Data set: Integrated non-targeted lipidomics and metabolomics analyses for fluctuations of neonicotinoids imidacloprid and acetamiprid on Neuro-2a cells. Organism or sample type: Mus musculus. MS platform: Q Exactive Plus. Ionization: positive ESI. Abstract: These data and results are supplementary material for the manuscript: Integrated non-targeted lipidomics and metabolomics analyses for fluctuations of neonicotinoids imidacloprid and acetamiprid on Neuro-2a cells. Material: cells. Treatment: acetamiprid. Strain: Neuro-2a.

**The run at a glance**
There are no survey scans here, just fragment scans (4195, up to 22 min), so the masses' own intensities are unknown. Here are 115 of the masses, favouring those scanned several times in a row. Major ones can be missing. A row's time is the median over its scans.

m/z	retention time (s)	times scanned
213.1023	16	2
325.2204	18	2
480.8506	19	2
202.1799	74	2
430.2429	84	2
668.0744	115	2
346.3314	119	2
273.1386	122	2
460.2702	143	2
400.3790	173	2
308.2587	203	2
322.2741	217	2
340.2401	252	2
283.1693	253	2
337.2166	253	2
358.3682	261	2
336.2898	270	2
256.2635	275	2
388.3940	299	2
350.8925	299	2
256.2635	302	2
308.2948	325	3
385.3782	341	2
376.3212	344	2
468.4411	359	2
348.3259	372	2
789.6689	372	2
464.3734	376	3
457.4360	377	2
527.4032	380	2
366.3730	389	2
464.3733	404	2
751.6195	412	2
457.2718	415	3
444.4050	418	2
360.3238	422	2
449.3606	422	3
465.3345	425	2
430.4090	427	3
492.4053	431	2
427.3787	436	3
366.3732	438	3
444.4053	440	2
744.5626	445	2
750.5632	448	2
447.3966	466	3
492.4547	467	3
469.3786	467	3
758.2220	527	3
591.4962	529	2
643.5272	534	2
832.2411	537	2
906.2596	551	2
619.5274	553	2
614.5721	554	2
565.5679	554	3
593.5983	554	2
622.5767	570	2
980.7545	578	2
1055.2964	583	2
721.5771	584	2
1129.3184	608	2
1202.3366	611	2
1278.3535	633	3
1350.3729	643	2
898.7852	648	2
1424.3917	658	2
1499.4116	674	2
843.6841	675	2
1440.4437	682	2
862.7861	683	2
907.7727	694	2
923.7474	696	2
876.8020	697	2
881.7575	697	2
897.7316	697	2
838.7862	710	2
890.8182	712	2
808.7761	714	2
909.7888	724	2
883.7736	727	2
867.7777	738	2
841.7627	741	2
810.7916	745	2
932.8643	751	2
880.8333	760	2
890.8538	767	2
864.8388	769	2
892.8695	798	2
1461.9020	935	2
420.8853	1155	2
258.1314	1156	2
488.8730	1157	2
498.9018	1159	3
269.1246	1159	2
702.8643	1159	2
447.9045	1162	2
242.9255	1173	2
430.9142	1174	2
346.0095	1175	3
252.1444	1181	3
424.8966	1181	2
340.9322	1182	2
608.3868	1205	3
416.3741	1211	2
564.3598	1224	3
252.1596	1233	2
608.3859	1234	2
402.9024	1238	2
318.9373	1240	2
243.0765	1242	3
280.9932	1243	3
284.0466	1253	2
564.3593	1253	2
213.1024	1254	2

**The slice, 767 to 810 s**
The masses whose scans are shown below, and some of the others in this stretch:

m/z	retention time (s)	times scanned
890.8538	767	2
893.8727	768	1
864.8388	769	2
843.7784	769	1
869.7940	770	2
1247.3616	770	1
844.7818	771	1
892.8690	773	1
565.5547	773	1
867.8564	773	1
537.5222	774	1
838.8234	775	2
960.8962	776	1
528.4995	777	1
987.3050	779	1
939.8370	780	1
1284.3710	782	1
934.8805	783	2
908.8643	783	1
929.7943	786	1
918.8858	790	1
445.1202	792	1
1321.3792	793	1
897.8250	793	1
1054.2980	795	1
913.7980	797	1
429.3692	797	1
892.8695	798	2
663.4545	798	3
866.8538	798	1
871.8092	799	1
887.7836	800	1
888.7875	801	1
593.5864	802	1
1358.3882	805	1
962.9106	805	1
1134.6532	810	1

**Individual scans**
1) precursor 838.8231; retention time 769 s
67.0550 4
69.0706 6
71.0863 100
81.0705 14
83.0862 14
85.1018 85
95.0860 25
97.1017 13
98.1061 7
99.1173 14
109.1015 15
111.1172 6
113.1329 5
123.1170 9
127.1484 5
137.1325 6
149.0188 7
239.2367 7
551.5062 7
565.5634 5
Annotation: Ion formula probably C53H108NO5+.
Peaks:
- 67.0550: C5H7+
- 69.0706: C5H9+
- 71.0863: C5H11+
- 81.0705: C6H9+
- 83.0862: C6H11+
- 85.1018: C6H13+
- 95.0860: C7H11+
- 97.1017: C7H13+
- 99.1173: C7H15+
- 109.1015: C8H13+
- 111.1172: C8H15+
- 113.1329: C8H17+
- 127.1484: C9H19+
- 137.1325: C10H17+
- 239.2367: C16H31O+

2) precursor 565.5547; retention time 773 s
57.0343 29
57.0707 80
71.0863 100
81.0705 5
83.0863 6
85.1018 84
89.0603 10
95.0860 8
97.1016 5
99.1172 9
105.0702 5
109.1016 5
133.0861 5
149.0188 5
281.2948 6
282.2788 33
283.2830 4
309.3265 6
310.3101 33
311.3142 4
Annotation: Low-mass fragments fit 109.1016 C8H13+, 99.1172 C7H15+, 97.1016 C7H13+, 95.0860 C7H11+, 89.0603 C4H9O2+, 85.1018 C6H13+, 83.0863 C6H11+, 81.0705 C6H9+, 71.0863 C5H11+. No confident formula. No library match.

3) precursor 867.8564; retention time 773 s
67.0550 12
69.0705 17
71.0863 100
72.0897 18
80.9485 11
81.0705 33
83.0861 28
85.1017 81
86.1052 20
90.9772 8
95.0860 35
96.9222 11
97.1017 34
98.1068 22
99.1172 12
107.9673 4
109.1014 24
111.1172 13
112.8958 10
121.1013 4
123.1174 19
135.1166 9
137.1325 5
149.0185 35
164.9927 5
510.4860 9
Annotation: Low-mass fragments fit 111.1172 C8H15+, 109.1014 C8H13+, 99.1172 C7H15+, 97.1017 C7H13+, 95.0860 C7H11+, 85.1017 C6H13+, 83.0861 C6H11+, 81.0705 C6H9+, 71.0863 C5H11+, 69.0705 C5H9+. No confident formula. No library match.

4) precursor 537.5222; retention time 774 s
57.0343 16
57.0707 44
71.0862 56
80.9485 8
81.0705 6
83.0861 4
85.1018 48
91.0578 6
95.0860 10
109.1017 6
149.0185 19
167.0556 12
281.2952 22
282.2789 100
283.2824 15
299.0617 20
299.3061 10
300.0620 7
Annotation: Low-mass fragments fit 109.1017 C8H13+, 95.0860 C7H11+, 85.1018 C6H13+, 81.0705 C6H9+, 71.0862 C5H11+. No confident formula. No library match.

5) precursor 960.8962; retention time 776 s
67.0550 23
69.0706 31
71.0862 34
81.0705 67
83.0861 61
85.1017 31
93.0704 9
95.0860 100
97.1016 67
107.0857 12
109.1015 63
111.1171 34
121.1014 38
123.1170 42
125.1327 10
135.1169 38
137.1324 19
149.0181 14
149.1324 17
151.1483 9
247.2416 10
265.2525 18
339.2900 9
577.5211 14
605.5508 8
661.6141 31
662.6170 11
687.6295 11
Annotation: triacylglycerol; TG 58:2; C61H114O6; [M+NH4]+. Sum composition; the individual chains are not resolved.
Peaks:
- 67.0550: C5H7+
- 69.0706: C5H9+
- 71.0862: C5H11+
- 81.0705: C6H9+
- 83.0861: C6H11+
- 85.1017: C6H13+
- 93.0704: C7H9+
- 95.0860: C7H11+
- 97.1016: C7H13+
- 107.0857: C8H11+
- 109.1015: C8H13+
- 111.1171: C8H15+
- 121.1014: C9H13+
- 125.1327: C9H17+
- 135.1169: C10H15+
- 137.1324: C10H17+
- 149.1324: C11H17+
- 151.1483: C11H19+
- 265.2525: C18H33O+
- 339.2900: C21H39O3+
- 577.5211: C37H69O4+
- 605.5508: C39H73O4+
- 661.6141: C43H81O4+
- 687.6295: C45H83O4+

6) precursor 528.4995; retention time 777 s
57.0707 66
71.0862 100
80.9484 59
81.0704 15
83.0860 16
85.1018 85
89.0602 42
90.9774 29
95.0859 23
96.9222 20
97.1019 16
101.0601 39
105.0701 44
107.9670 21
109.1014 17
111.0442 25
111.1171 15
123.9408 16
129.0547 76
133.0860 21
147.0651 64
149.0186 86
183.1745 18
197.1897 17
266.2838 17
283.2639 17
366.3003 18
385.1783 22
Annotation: Ion formula probably C32H66NO4+. Another ion of the same compound would help confirm this.
Peaks:
- 57.0707: C4H9+
- 71.0862: C5H11+
- 81.0704: C6H9+
- 83.0860: C6H11+
- 85.1018: C6H13+
- 95.0859: C7H11+
- 97.1019: C7H13+
- 101.0601: C5H9O2+
- 105.0701: C8H9+
- 109.1014: C8H13+
- 111.0442: C6H7O2+
- 111.1171: C8H15+
- 129.0547: C6H9O3+
- 147.0651: C6H11O4+
- 183.1745: C12H23O+
- 197.1897: C13H25O+
- 283.2639: C18H35O2+

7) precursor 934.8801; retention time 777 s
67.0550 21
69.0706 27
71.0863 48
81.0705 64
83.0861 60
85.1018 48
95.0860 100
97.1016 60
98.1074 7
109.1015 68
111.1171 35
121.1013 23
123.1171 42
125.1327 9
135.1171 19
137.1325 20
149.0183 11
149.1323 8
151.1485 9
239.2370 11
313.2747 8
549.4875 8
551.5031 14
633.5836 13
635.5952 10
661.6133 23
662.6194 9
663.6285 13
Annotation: Level 3: TG 56:1 | C59H112O6 | [M+NH4]+.
Peaks:
- 67.0550: C5H7+
- 69.0706: C5H9+
- 71.0863: C5H11+
- 81.0705: C6H9+
- 83.0861: C6H11+
- 85.1018: C6H13+
- 95.0860: C7H11+
- 97.1016: C7H13+
- 109.1015: C8H13+
- 111.1171: C8H15+
- 121.1013: C9H13+
- 125.1327: C9H17+
- 135.1171: C10H15+
- 137.1325: C10H17+
- 149.1323: C11H17+
- 151.1485: C11H19+
- 239.2370: C16H31O+
- 313.2747: C19H37O3+
- 549.4875: C35H65O4+
- 633.5836: C41H77O4+
- 661.6133: C43H81O4+
- 663.6285: C43H83O4+

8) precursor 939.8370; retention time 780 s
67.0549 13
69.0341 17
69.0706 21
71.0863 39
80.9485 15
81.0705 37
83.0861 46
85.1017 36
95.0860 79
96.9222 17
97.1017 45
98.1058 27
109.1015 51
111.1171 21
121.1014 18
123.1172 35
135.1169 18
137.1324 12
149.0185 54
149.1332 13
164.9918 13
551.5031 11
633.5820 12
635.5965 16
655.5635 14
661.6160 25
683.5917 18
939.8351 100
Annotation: Elutes with scan 7, and the two masses fit one molecule, C59H112O6, as [M+NH4]+ there and [M+Na]+ here. That would make the ion C59H112NaO6+.
Peaks:
- 67.0549: C5H7+
- 69.0341: C4H5O+
- 69.0706: C5H9+
- 71.0863: C5H11+
- 81.0705: C6H9+
- 83.0861: C6H11+
- 85.1017: C6H13+
- 95.0860: C7H11+
- 97.1017: C7H13+
- 109.1015: C8H13+
- 111.1171: C8H15+
- 121.1014: C9H13+
- 135.1169: C10H15+
- 137.1324: C10H17+
- 149.1332: C11H17+
- 551.5031: C33H68NaO4+
- 635.5965: C39H80NaO4+
- 655.5635: C41H76NaO4+
- 661.6160: C43H81O4+
- 939.8351: C59H112NaO6+ (precursor)

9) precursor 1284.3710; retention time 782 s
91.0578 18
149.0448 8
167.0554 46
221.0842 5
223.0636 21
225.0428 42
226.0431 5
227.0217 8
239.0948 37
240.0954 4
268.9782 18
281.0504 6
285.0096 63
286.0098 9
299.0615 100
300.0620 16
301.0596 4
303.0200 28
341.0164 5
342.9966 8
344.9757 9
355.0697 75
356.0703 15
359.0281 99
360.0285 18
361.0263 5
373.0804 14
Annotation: Reads as siloxane background ion.

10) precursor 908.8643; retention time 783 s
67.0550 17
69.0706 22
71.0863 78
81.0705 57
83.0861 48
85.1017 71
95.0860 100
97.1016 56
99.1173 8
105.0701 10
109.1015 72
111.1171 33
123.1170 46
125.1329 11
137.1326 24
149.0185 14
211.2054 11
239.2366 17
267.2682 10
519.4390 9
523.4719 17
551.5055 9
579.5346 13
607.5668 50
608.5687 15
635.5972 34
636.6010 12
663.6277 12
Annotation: Level 3: TG 54:0 | C57H110O6 | [M+NH4]+.
Peaks:
- 67.0550: C5H7+
- 69.0706: C5H9+
- 71.0863: C5H11+
- 81.0705: C6H9+
- 83.0861: C6H11+
- 85.1017: C6H13+
- 95.0860: C7H11+
- 97.1016: C7H13+
- 99.1173: C7H15+
- 105.0701: C8H9+
- 109.1015: C8H13+
- 111.1171: C8H15+
- 125.1329: C9H17+
- 137.1326: C10H17+
- 211.2054: C14H27O+
- 267.2682: C18H35O+
- 523.4719: C33H63O4+
- 551.5055: C35H67O4+
- 579.5346: C37H71O4+
- 607.5668: C39H75O4+
- 635.5972: C41H79O4+

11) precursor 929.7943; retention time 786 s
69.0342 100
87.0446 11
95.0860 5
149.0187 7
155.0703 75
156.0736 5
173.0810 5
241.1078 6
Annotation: Elutes with scan 10, and together they fit one molecule, C57H110O6, as [M+NH4]+ there and [M+K]+ here. That would make the ion C57H110KO6+.
Peaks:
- 69.0342: C4H5O+
- 87.0446: C4H7O2+
- 95.0860: C7H11+
- 155.0703: C8H11O3+
- 173.0810: C8H13O4+
- 241.1078: C12H17O5+

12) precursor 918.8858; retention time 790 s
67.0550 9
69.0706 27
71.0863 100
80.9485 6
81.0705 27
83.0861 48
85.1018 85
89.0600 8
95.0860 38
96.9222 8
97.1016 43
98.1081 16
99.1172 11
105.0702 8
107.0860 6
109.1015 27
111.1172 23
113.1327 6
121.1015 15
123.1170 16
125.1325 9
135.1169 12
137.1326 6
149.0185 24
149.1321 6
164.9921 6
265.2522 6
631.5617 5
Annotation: Ion formula probably C59H116NO5+.
Peaks:
- 67.0550: C5H7+
- 69.0706: C5H9+
- 71.0863: C5H11+
- 81.0705: C6H9+
- 83.0861: C6H11+
- 85.1018: C6H13+
- 95.0860: C7H11+
- 97.1016: C7H13+
- 99.1172: C7H15+
- 105.0702: C8H9+
- 107.0860: C8H11+
- 109.1015: C8H13+
- 111.1172: C8H15+
- 113.1327: C8H17+
- 121.1015: C9H13+
- 125.1325: C9H17+
- 135.1169: C10H15+
- 137.1326: C10H17+
- 149.1321: C11H17+

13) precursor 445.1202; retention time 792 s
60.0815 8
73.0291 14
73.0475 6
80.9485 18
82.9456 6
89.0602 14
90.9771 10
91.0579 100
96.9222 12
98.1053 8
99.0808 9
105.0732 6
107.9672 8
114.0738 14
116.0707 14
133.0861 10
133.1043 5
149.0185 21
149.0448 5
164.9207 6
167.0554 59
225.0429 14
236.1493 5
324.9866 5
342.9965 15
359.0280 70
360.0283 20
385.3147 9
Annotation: Reads as siloxane background ion.

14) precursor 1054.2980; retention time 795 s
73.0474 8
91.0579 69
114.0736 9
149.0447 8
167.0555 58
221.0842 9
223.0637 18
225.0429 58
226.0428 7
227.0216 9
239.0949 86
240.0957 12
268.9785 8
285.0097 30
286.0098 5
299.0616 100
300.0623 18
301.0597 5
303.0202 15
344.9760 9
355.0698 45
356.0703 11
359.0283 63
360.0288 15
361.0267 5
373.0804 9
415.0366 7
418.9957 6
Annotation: Reads as siloxane background ion.

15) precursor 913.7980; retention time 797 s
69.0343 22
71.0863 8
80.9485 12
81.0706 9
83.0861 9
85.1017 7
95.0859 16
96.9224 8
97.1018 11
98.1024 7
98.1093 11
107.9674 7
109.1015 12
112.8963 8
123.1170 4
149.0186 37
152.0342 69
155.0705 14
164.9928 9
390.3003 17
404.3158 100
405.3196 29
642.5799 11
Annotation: Low-mass fragments fit 155.0705 C8H11O3+, 152.0342 C7H6NO3+, 109.1015 C8H13+, 97.1018 C7H13+, 95.0859 C7H11+, 85.1017 C6H13+, 83.0861 C6H11+, 81.0706 C6H9+. No confident formula. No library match.

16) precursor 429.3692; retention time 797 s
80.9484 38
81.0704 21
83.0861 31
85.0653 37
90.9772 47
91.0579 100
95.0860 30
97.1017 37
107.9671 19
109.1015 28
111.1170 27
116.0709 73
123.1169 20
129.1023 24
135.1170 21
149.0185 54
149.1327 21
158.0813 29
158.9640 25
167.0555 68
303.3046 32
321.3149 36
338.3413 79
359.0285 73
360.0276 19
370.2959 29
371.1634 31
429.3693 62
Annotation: Losses from the precursor: C3H9N to 370.2959. Low-mass fragments fit 158.0813 C7H12NO3+, 149.1327 C11H17+, 135.1170 C10H15+, 129.1023 C6H13N2O+, 116.0709 C5H10NO2+, 111.1170 C8H15+, 109.1015 C8H13+, 97.1017 C7H13+, 95.0860 C7H11+, 85.0653 C5H9O+, 83.0861 C6H11+, 81.0704 C6H9+. No confident formula. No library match.

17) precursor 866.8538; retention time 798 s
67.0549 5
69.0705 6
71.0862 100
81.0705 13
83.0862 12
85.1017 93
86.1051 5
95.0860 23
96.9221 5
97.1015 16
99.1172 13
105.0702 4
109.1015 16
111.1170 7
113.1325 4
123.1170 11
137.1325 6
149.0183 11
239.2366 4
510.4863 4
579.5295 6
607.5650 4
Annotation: Ion formula probably C55H112NO5+.
Peaks:
- 67.0549: C5H7+
- 69.0705: C5H9+
- 71.0862: C5H11+
- 81.0705: C6H9+
- 83.0862: C6H11+
- 85.1017: C6H13+
- 95.0860: C7H11+
- 97.1015: C7H13+
- 99.1172: C7H15+
- 105.0702: C8H9+
- 109.1015: C8H13+
- 111.1170: C8H15+
- 113.1325: C8H17+
- 137.1325: C10H17+

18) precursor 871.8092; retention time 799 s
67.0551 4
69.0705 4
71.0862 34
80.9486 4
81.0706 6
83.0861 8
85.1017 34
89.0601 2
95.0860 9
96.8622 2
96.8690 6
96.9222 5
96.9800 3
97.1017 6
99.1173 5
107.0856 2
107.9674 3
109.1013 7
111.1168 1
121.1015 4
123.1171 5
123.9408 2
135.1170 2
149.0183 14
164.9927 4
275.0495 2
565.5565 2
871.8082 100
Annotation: Ion formula probably C55H108NaO5+.
Peaks:
- 67.0551: C5H7+
- 69.0705: C5H9+
- 71.0862: C5H11+
- 81.0706: C6H9+
- 83.0861: C6H11+
- 85.1017: C6H13+
- 95.0860: C7H11+
- 97.1017: C7H13+
- 99.1173: C7H15+
- 107.0856: C8H11+
- 109.1013: C8H13+
- 111.1168: C8H15+
- 121.1015: C9H13+
- 135.1170: C10H15+
- 565.5565: C37H73O3+
- 871.8082: C55H108NaO5+ (precursor)

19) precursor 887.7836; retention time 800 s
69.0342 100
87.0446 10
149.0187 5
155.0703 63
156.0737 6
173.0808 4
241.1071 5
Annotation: Ion formula probably C55H108KO5+.
Peaks:
- 69.0342: C4H5O+
- 87.0446: C4H7O2+
- 155.0703: C8H11O3+
- 173.0808: C8H13O4+

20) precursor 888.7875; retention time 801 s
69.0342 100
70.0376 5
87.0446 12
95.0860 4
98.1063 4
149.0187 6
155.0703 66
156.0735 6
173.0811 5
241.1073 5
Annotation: Low-mass fragments fit 155.0703 C8H11O3+, 87.0446 C4H7O2+, 69.0342 C4H5O+. No confident formula. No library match.

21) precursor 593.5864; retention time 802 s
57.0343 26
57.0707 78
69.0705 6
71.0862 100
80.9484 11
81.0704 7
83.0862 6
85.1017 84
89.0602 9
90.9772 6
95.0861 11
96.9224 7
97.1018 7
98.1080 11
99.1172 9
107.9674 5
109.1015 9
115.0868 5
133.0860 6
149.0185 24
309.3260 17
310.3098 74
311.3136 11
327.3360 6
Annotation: Low-mass fragments fit 133.0860 C6H13O3+, 115.0868 C5H11N2O+, 109.1015 C8H13+, 99.1172 C7H15+, 97.1018 C7H13+, 95.0861 C7H11+, 89.0602 C4H9O2+, 85.1017 C6H13+, 83.0862 C6H11+, 81.0704 C6H9+, 71.0862 C5H11+, 69.0705 C5H9+. No confident formula. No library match.

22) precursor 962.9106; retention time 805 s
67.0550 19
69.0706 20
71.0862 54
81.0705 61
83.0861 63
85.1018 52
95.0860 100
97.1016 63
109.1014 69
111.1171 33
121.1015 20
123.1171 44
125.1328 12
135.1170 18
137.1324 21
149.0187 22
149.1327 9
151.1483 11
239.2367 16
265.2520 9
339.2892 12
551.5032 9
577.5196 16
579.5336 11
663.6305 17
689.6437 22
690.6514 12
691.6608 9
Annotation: Lipid: TG 58:1 (C61H116O6, [M+NH4]+). Sum composition; the individual chains are not resolved.
Peaks:
- 67.0550: C5H7+
- 69.0706: C5H9+
- 71.0862: C5H11+
- 81.0705: C6H9+
- 83.0861: C6H11+
- 85.1018: C6H13+
- 95.0860: C7H11+
- 97.1016: C7H13+
- 109.1014: C8H13+
- 111.1171: C8H15+
- 121.1015: C9H13+
- 125.1328: C9H17+
- 135.1170: C10H15+
- 137.1324: C10H17+
- 149.1327: C11H17+
- 151.1483: C11H19+
- 239.2367: C16H31O+
- 551.5032: C35H67O4+
- 577.5196: C37H69O4+
- 663.6305: C43H83O4+
- 691.6608: C45H87O4+

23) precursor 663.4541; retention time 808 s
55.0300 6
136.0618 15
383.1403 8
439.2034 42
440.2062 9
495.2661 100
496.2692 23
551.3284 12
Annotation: Likely Tris(2,4-di-tert-butylphenyl)phosphate, CC(C)(C)c1ccc(OP(=O)(Oc2ccc(C(C)(C)C)cc2C(C)(C)C)Oc2ccc(C(C)(C)C)cc2C(C)(C)C)c(C(C)(C)C)c1 (C42H63O4P, [M+H]+). Class: Organic phosphoric acids and derivatives.
Ranked candidates for C42H63O4P [M+H]+:
- Tris(2,4-di-tert-butylphenyl)phosphate, CC(C)(C)c1ccc(OP(=O)(Oc2ccc(C(C)(C)C)cc2C(C)(C)C)Oc2ccc(C(C)(C)C)cc2C(C)(C)C)c(C(C)(C)C)c1 81%
- not listed 19%
Peaks:
- 439.2034: C26H32O4P+
- 495.2661: C30H40O4P+ (C12H24 lost)
- 551.3284: C34H48O4P+ (C8H16 lost)

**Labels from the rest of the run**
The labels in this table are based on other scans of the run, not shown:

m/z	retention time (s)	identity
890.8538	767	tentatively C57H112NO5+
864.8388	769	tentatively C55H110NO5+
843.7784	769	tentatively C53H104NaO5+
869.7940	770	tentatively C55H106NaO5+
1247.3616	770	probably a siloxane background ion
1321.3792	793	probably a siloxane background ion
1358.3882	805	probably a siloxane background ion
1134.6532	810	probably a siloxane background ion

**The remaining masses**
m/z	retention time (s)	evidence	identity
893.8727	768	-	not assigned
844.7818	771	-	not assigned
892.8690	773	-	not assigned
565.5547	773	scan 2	not assigned
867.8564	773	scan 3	not assigned
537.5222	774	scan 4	not assigned
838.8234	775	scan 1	tentatively C53H108NO5+
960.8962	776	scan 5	TG 58:2, C61H114O6 [M+NH4]+
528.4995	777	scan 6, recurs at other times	tentatively C32H66NO4+ (perhaps background, or a peak's tail)
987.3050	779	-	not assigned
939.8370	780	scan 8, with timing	probably [M+Na]+ of the molecule that gives 934.8805 (TG 56:1)
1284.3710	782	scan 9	probably a siloxane background ion
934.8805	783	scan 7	TG 56:1, C59H112O6 [M+NH4]+
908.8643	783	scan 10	TG 54:0, C57H110O6 [M+NH4]+
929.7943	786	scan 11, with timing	probably [M+K]+ of the molecule that gives 908.8643 (TG 54:0)
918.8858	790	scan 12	tentatively C59H116NO5+
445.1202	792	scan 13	probably a siloxane background ion
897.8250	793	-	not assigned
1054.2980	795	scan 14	probably a siloxane background ion
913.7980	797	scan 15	not assigned
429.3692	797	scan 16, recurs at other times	not assigned (perhaps background, or a peak's tail)
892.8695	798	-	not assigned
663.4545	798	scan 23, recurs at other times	likely Tris(2,4-di-tert-butylphenyl)phosphate, C42H63O4P [M+H]+, usually a lab contaminant (perhaps background, or a peak's tail)
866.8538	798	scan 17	tentatively C55H112NO5+
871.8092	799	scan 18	tentatively C55H108NaO5+
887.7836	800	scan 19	tentatively C55H108KO5+
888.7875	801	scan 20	not assigned
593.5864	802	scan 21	not assigned
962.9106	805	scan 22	TG 58:1, C61H116O6 [M+NH4]+

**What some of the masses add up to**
- At 783 s, 2 masses probably come from one molecule, TG 56:1 (C59H112O6): 934.8805 [M+NH4]+ and 939.8370 [M+Na]+.
- At 783 s, 2 masses probably come from one molecule, TG 54:0 (C57H110O6): 908.8643 [M+NH4]+ and 929.7943 [M+K]+.